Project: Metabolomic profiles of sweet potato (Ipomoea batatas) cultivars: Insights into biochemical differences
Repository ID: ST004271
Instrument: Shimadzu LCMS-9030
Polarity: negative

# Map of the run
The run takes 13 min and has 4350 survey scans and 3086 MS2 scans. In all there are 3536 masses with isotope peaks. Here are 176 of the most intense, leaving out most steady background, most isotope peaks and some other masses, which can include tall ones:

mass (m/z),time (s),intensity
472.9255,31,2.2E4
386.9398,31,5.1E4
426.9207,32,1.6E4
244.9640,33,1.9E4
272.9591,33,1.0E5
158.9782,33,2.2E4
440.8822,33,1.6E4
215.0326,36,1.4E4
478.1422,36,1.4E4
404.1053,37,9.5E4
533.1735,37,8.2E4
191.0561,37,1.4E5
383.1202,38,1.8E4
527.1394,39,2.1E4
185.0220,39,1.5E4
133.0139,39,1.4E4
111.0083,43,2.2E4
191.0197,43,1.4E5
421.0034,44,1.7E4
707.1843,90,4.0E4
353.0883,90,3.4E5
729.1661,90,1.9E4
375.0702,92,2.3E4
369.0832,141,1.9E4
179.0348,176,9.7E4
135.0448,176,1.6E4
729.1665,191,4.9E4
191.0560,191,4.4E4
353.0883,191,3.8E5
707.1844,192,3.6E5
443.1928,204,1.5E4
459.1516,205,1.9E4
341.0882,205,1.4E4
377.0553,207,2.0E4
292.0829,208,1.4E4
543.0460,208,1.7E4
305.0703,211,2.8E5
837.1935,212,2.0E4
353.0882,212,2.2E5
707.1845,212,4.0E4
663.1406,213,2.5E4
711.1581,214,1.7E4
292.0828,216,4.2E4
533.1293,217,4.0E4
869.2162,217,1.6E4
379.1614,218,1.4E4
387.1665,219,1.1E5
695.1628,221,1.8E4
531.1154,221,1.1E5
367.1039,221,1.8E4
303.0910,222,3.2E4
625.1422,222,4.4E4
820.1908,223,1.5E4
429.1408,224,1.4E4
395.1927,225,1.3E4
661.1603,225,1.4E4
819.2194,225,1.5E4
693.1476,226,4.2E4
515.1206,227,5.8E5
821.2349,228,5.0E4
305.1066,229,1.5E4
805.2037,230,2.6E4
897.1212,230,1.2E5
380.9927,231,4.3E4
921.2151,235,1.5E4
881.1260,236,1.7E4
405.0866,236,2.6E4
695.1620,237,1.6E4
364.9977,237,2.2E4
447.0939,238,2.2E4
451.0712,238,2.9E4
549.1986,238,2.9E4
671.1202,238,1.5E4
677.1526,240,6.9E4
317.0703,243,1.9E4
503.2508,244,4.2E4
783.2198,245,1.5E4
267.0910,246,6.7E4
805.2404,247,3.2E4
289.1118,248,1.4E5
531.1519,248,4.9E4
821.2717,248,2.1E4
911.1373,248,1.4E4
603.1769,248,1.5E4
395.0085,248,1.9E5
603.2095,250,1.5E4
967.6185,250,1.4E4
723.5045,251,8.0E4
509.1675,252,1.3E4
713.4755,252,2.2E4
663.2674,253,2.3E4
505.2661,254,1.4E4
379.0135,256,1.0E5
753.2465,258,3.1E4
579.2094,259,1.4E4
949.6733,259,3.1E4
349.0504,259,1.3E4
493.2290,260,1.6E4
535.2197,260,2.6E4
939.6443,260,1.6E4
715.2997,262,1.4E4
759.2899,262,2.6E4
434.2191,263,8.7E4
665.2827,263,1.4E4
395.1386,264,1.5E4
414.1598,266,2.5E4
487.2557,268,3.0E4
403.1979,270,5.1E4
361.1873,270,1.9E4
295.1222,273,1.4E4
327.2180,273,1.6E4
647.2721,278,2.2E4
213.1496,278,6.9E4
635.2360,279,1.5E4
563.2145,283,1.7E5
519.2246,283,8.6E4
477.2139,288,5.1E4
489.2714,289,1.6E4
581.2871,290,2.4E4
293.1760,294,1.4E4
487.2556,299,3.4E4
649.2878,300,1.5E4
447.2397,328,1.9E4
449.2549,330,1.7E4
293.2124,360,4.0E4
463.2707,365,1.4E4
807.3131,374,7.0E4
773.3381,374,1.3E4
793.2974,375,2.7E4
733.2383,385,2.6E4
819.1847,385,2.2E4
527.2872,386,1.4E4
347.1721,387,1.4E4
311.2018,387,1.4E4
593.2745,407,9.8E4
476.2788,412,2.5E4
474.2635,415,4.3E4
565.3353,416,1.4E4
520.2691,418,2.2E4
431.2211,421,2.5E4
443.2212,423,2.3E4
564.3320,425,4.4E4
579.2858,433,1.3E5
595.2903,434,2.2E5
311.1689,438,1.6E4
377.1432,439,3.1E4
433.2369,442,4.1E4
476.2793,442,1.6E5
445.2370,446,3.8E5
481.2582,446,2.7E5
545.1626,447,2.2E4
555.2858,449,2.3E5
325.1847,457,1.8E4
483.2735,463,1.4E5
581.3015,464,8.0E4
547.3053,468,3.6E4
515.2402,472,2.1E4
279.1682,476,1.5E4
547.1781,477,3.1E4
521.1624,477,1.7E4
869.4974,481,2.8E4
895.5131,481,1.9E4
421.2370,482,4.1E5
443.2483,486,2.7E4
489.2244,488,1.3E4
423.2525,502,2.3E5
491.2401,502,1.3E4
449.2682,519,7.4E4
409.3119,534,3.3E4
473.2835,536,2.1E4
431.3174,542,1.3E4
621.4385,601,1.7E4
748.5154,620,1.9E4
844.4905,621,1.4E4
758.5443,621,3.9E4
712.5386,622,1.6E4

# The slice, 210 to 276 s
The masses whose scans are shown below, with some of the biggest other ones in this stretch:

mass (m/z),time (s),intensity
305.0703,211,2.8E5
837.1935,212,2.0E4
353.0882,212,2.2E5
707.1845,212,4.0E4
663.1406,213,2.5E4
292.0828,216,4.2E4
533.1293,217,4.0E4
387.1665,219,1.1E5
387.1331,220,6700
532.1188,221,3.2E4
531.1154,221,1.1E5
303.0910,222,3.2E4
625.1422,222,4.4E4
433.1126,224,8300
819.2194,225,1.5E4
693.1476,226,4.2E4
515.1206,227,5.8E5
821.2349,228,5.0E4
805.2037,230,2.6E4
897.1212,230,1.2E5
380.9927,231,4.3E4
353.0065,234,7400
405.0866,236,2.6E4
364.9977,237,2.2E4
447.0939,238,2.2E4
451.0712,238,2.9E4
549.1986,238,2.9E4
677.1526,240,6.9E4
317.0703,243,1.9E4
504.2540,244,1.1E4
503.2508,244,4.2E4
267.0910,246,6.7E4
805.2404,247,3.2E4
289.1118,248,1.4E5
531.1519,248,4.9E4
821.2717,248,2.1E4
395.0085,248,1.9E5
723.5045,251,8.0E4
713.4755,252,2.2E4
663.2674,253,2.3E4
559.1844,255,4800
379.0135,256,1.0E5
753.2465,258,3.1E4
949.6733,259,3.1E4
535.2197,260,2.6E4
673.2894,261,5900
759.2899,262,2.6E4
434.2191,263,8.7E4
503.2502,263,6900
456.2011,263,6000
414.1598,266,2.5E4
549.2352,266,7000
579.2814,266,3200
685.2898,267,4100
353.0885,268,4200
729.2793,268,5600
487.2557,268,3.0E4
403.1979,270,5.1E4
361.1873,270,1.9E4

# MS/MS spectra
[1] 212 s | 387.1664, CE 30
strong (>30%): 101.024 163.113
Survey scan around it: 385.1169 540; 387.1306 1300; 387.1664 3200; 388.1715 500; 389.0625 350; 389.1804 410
Tentatively 12:4+3O fatty acyl hexoside, O=C(O)CC1CCC(=O)C1CC=CCCOC1OC(CO)C(O)C(O)C1O or a related isomer (C18H28O9, [M-H]-). Likely class: Fatty Acyls. A better scan would help confirm this.
Ranked candidates for C18H28O9 [M-H]-: 12:4+3O fatty acyl hexoside, O=C(O)CC1CCC(=O)C1CC=CCCOC1OC(CO)C(O)C(O)C1O (10%) | CC=CC(CC1C(=O)CCC1CC(=O)O)OC1OC(CO)C(O)C(O)C1O (3%) | not listed (87%)
Peak formulas, by exact mass: 163.113 C11H15O- | 101.024 C4H5O3-

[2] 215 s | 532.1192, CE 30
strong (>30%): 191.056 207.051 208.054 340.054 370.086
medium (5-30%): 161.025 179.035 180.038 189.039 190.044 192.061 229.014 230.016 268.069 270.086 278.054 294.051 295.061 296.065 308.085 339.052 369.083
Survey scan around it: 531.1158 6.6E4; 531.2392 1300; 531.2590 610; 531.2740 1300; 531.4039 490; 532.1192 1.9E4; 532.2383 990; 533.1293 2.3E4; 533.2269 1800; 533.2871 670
Tentative composition C25H23O13-. What was isolated is the M+1 isotope of that ion.

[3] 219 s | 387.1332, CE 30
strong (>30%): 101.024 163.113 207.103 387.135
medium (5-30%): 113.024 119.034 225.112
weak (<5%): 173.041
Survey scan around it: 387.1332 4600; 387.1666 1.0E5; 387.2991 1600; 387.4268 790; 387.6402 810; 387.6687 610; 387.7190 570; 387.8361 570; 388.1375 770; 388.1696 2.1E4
Low-mass fragments fit 163.113 C11H15O-, 113.024 C5H5O3-, 101.024 C4H5O3-. Formula: undetermined. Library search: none. The spectrum may be mixed.

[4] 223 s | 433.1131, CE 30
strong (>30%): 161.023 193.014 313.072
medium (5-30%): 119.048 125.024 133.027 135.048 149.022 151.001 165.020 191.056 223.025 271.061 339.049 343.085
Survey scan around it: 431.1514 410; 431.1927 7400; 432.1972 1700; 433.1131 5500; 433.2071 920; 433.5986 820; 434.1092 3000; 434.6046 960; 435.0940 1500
Likely Hemiphloin, O=C1CC(c2ccc(O)cc2)Oc2cc(O)c(C3OC(CO)C(O)C(O)C3O)c(O)c21 or a close isomer (C21H22O10, [M-H]-).
Ranked candidates for C21H22O10 [M-H]-: Hemiphloin, O=C1CC(c2ccc(O)cc2)Oc2cc(O)c(C3OC(CO)C(O)C(O)C3O)c(O)c21 (18%) | 8-C-Glucosylnaringenin, O=C1CC(c2ccc(O)cc2)Oc2c1c(O)cc(O)c2C1OC(CO)C(O)C(O)C1O (14%) | not listed (68%)
Peak formulas, by exact mass: 313.072 C17H13O6- | 271.061 C15H11O5- | 223.025 C10H7O6- | 193.014 C9H5O5- | 191.056 C7H11O6- | 161.023 C9H5O3- | 125.024 C6H5O3-

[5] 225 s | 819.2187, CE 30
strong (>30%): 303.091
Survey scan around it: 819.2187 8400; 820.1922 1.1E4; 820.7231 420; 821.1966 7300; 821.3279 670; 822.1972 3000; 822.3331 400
Tentative composition C34H43O23-. A better scan would help confirm this.

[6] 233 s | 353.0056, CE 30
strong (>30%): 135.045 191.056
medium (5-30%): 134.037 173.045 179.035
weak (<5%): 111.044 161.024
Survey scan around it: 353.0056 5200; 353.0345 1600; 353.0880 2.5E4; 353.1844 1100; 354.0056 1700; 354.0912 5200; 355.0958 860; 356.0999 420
Formula: undetermined. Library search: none. The spectrum may be mixed.

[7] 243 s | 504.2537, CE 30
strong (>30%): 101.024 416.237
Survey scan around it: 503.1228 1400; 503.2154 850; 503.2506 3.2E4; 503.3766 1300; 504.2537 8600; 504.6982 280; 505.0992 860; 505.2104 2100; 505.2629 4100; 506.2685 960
Tentative composition C24H39O11-. What was isolated is the M+1 isotope of that ion.

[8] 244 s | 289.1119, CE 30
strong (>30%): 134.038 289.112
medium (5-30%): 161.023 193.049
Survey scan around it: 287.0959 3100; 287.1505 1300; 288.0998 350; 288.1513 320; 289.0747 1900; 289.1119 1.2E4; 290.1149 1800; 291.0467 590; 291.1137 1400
Likely calcium adduct ion: CaC13H19N3O2-.

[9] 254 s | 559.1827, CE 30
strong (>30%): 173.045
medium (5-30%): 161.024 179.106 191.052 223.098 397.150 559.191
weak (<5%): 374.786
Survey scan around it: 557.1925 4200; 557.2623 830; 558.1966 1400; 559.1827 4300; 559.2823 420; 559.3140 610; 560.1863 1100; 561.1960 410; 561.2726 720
Ion C28H31O12-, likely [M-H]- of C28H32O12; structure open. Likely class: Organooxygen compounds.
Peak formulas, by exact mass: 397.150 C19H25O9- | 223.098 C12H15O4- | 173.045 C7H9O5- | 161.024 C9H5O3-

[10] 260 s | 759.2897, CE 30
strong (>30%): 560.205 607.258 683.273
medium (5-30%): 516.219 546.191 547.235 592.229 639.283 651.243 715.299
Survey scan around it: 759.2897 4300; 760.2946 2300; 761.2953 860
Precursor loses CO2 to 715.299. Candidate ion formulas, none certain: C38H47O16- 0.49. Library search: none.

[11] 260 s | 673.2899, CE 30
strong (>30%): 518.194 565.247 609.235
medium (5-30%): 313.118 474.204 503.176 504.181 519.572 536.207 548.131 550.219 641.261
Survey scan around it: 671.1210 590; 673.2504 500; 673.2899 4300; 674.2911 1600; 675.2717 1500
Ion C36H41N4O9-, likely [M-H]- of C36H42N4O9; structure open.
Peak formulas, by exact mass: 641.261 C35H37N4O8- loss of CH4O | 609.235 C34H33N4O7- | 565.247 C33H33N4O5- | 550.219 C29H32N3O8- | 536.207 C33H30NO6- | 503.176 C23H27N4O9- | 474.204 C27H28N3O5- | 313.118 C17H17N2O4-

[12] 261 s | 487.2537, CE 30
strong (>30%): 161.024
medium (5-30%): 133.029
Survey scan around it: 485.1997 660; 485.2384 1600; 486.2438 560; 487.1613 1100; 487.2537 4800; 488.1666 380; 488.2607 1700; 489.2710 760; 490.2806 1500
Tentative composition C24H39O10-.
Peak formulas, by exact mass: 161.024 C9H5O3- | 133.029 C8H5O2-

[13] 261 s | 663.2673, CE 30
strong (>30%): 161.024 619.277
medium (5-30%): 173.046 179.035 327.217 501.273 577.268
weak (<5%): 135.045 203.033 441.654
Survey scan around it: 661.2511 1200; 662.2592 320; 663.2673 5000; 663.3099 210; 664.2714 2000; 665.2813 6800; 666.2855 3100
Tentative composition C33H43O14-.
Peak formulas, by exact mass: 619.277 C32H43O12- loss of CO2 | 327.217 C18H31O5- | 179.035 C9H7O4- | 173.046 C7H9O5- | 161.024 C9H5O3- | 135.045 C8H7O2-

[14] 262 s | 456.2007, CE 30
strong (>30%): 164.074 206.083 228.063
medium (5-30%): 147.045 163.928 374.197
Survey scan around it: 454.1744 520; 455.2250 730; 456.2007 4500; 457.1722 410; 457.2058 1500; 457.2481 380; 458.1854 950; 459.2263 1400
Ion C23H31NNaO7-, likely [M+Na-2H]- of C23H33NO7; structure open. Likely class: Carboxylic acids and derivatives. This ion alone may not settle the call.
Peak formulas, by exact mass: 374.197 C21H28NO5- loss of C2H3NaO2 | 228.063 C11H11NNaO3- | 206.083 C11H12NO3- | 147.045 C9H7O2-

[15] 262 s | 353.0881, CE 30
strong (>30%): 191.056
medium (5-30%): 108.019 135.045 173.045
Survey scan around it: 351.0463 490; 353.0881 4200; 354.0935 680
[M-H]- of C16H18O9, probably Chlorogenic Acid, O=C(C=Cc1ccc(O)c(O)c1)OC1CC(O)(C(=O)O)CC(O)C1O.
Ranked candidates for C16H18O9 [M-H]-: Chlorogenic Acid, O=C(C=Cc1ccc(O)c(O)c1)OC1CC(O)(C(=O)O)CC(O)C1O (88%) | not listed (12%)
Peak formulas, by exact mass: 191.056 C7H11O6- quinate | 173.045 C7H9O5- from *C1CC(O)(C(=O)O)CC(O)C1O | 135.045 C8H7O2- from *C=Cc1ccc(O)c(O)c1

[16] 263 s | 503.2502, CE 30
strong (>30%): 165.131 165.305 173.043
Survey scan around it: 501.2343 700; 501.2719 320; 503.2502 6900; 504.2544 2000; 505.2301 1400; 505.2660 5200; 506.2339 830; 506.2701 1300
Tentative composition C24H39O11-. A better scan would help confirm this. Much of the strong signal is not assigned to this ion.

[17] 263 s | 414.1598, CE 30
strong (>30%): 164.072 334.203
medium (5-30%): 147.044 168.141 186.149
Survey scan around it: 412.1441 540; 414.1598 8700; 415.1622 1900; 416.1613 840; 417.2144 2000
Ion C19H28NO7S-, likely [M-H]- of C19H29NO7S; structure open.
Ranked candidates for C19H29NO7S [M-H]-: O=C(CCCCCCCCCOS(=O)(=O)O)NC(Cc1ccccc1)C(=O)O (in silico) (14%) | not listed (86%)
Peak formulas, by exact mass: 334.203 C19H28NO4- loss of SO3 | 186.149 C10H20NO2- | 164.072 C9H10NO2- | 147.044 C9H7O2-

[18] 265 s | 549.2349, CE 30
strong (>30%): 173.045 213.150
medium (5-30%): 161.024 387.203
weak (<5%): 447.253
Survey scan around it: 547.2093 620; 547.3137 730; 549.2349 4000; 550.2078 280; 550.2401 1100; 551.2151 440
Ion C28H37O11-, likely [M-H]- of C28H38O11; structure open.
Peak formulas, by exact mass: 387.203 C19H31O8- | 213.150 C12H21O3- | 173.045 C7H9O5- | 161.024 C9H5O3-

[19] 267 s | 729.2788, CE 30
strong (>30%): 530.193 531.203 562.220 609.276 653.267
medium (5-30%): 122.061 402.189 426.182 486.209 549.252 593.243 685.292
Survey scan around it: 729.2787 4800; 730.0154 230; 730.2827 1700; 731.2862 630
Ion C38H41N4O11-, likely [M-H]- of C38H42N4O11; structure open.
Ranked candidates for C38H42N4O11 [M-H]-: C=CC1=C(C)C(Cc2[nH]c(C3c4[nH]c(Cc5[nH]c(C=O)c(C)c5CCOC(=O)CC(=O)O)c(C)c4C(=O)C3C(=O)OC)c(CCC(=O)O)c2C)NC1=O (in silico) (17%) | not listed (83%)
Peak formulas, by exact mass: 562.220 C30H32N3O8- | 530.193 C29H28N3O7- | 486.209 C21H32N3O10- | 426.182 C26H24N3O3- | 122.061 C7H8NO-

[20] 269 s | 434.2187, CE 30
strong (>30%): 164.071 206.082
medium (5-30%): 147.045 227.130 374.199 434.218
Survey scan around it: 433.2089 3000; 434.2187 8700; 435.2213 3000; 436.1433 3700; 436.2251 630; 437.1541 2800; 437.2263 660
Appears at about the same time as scan 14, and the two masses fit one molecule, C23H33NO7, as [M+Na-2H]- there and [M-H]- here. That would make the ion C23H32NO7-.
Peak formulas, by exact mass: 434.218 C23H32NO7- (precursor) | 206.082 C11H12NO3- | 164.071 C9H10NO2- | 147.045 C9H7O2-

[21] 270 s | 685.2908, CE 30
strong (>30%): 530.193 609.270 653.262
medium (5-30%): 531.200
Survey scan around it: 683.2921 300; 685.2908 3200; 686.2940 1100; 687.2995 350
Ion C37H41N4O9-, likely [M-H]- of C37H42N4O9; structure open. Likely class: Tetrapyrroles and derivatives. A better scan would help confirm this.
Ranked candidates for C37H42N4O9 [M-H]-: C=CC1=C(C)C(Cc2[nH]c(C3c4[nH]c(Cc5[nH]c(C=O)c(C)c5CCOC(C)=O)c(C)c4C(=O)C3C(=O)OC)c(CCC(=O)O)c2C)NC1=O (in silico) (14%) | not listed (86%)
Peak formulas, by exact mass: 653.262 C36H37N4O8- loss of CH4O | 609.270 C35H37N4O6- loss of C2H4O3 | 530.193 C29H28N3O7-

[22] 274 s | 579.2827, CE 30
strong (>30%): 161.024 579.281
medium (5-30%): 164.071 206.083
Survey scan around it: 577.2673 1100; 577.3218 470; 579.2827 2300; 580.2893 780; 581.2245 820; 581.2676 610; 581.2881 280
Tentative composition C30H43O11-. This ion alone may not settle the call.
Peak formulas, by exact mass: 579.281 C30H43O11- (precursor) | 161.024 C9H5O3-

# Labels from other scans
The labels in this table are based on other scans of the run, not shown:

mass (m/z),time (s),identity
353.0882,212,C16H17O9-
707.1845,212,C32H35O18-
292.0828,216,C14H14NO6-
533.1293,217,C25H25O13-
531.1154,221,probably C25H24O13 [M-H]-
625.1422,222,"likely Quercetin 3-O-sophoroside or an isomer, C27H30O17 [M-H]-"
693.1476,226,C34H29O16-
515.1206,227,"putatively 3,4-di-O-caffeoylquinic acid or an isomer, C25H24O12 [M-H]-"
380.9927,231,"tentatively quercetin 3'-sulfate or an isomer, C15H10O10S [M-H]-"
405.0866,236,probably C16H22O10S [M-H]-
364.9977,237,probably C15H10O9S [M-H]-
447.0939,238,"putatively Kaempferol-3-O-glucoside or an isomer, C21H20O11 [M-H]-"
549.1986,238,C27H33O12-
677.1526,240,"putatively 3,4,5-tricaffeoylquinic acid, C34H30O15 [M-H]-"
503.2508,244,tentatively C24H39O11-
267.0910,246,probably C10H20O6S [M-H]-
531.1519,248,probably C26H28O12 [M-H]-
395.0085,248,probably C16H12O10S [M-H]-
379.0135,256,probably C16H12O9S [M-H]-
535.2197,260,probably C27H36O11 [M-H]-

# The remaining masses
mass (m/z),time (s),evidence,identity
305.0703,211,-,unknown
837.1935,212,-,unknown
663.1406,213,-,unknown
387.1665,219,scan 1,"tentatively 12:4+3O fatty acyl hexoside or an isomer, C18H28O9 [M-H]-"
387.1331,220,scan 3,unknown
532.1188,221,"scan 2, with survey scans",probably an isotope peak of 531.1154
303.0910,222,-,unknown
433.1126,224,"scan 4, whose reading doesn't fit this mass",unknown
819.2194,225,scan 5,tentatively C34H43O23-
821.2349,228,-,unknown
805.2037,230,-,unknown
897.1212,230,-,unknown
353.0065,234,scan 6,unknown
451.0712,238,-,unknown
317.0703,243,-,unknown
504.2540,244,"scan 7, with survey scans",probably an isotope peak of 503.2508
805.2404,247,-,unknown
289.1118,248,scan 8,probably a calcium adduct ion
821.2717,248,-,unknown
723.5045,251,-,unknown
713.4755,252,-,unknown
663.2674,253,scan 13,tentatively C33H43O14-
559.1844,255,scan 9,probably C28H32O12 [M-H]-
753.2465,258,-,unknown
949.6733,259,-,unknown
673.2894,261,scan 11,probably C36H42N4O9 [M-H]-
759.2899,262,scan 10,unknown
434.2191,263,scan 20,probably C23H33NO7 [M-H]-
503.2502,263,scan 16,tentatively C24H39O11- (the spectrum may be mixed)
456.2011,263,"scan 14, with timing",probably [M+Na-2H]- of the molecule that gives 434.2191 (C23H33NO7)
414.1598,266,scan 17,probably C19H29NO7S [M-H]-
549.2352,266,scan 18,probably C28H38O11 [M-H]-
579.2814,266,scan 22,tentatively C30H43O11-
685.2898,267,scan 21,probably C37H42N4O9 [M-H]-
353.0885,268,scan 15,"likely Chlorogenic Acid, C16H18O9 [M-H]-"
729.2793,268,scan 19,probably C38H42N4O11 [M-H]-
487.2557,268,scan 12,tentatively C24H39O10-
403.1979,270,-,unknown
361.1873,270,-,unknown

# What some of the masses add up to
- At 263 s, 2 masses probably come from one molecule, C23H33NO7: 434.2191 [M-H]- and 456.2011 [M+Na-2H]-.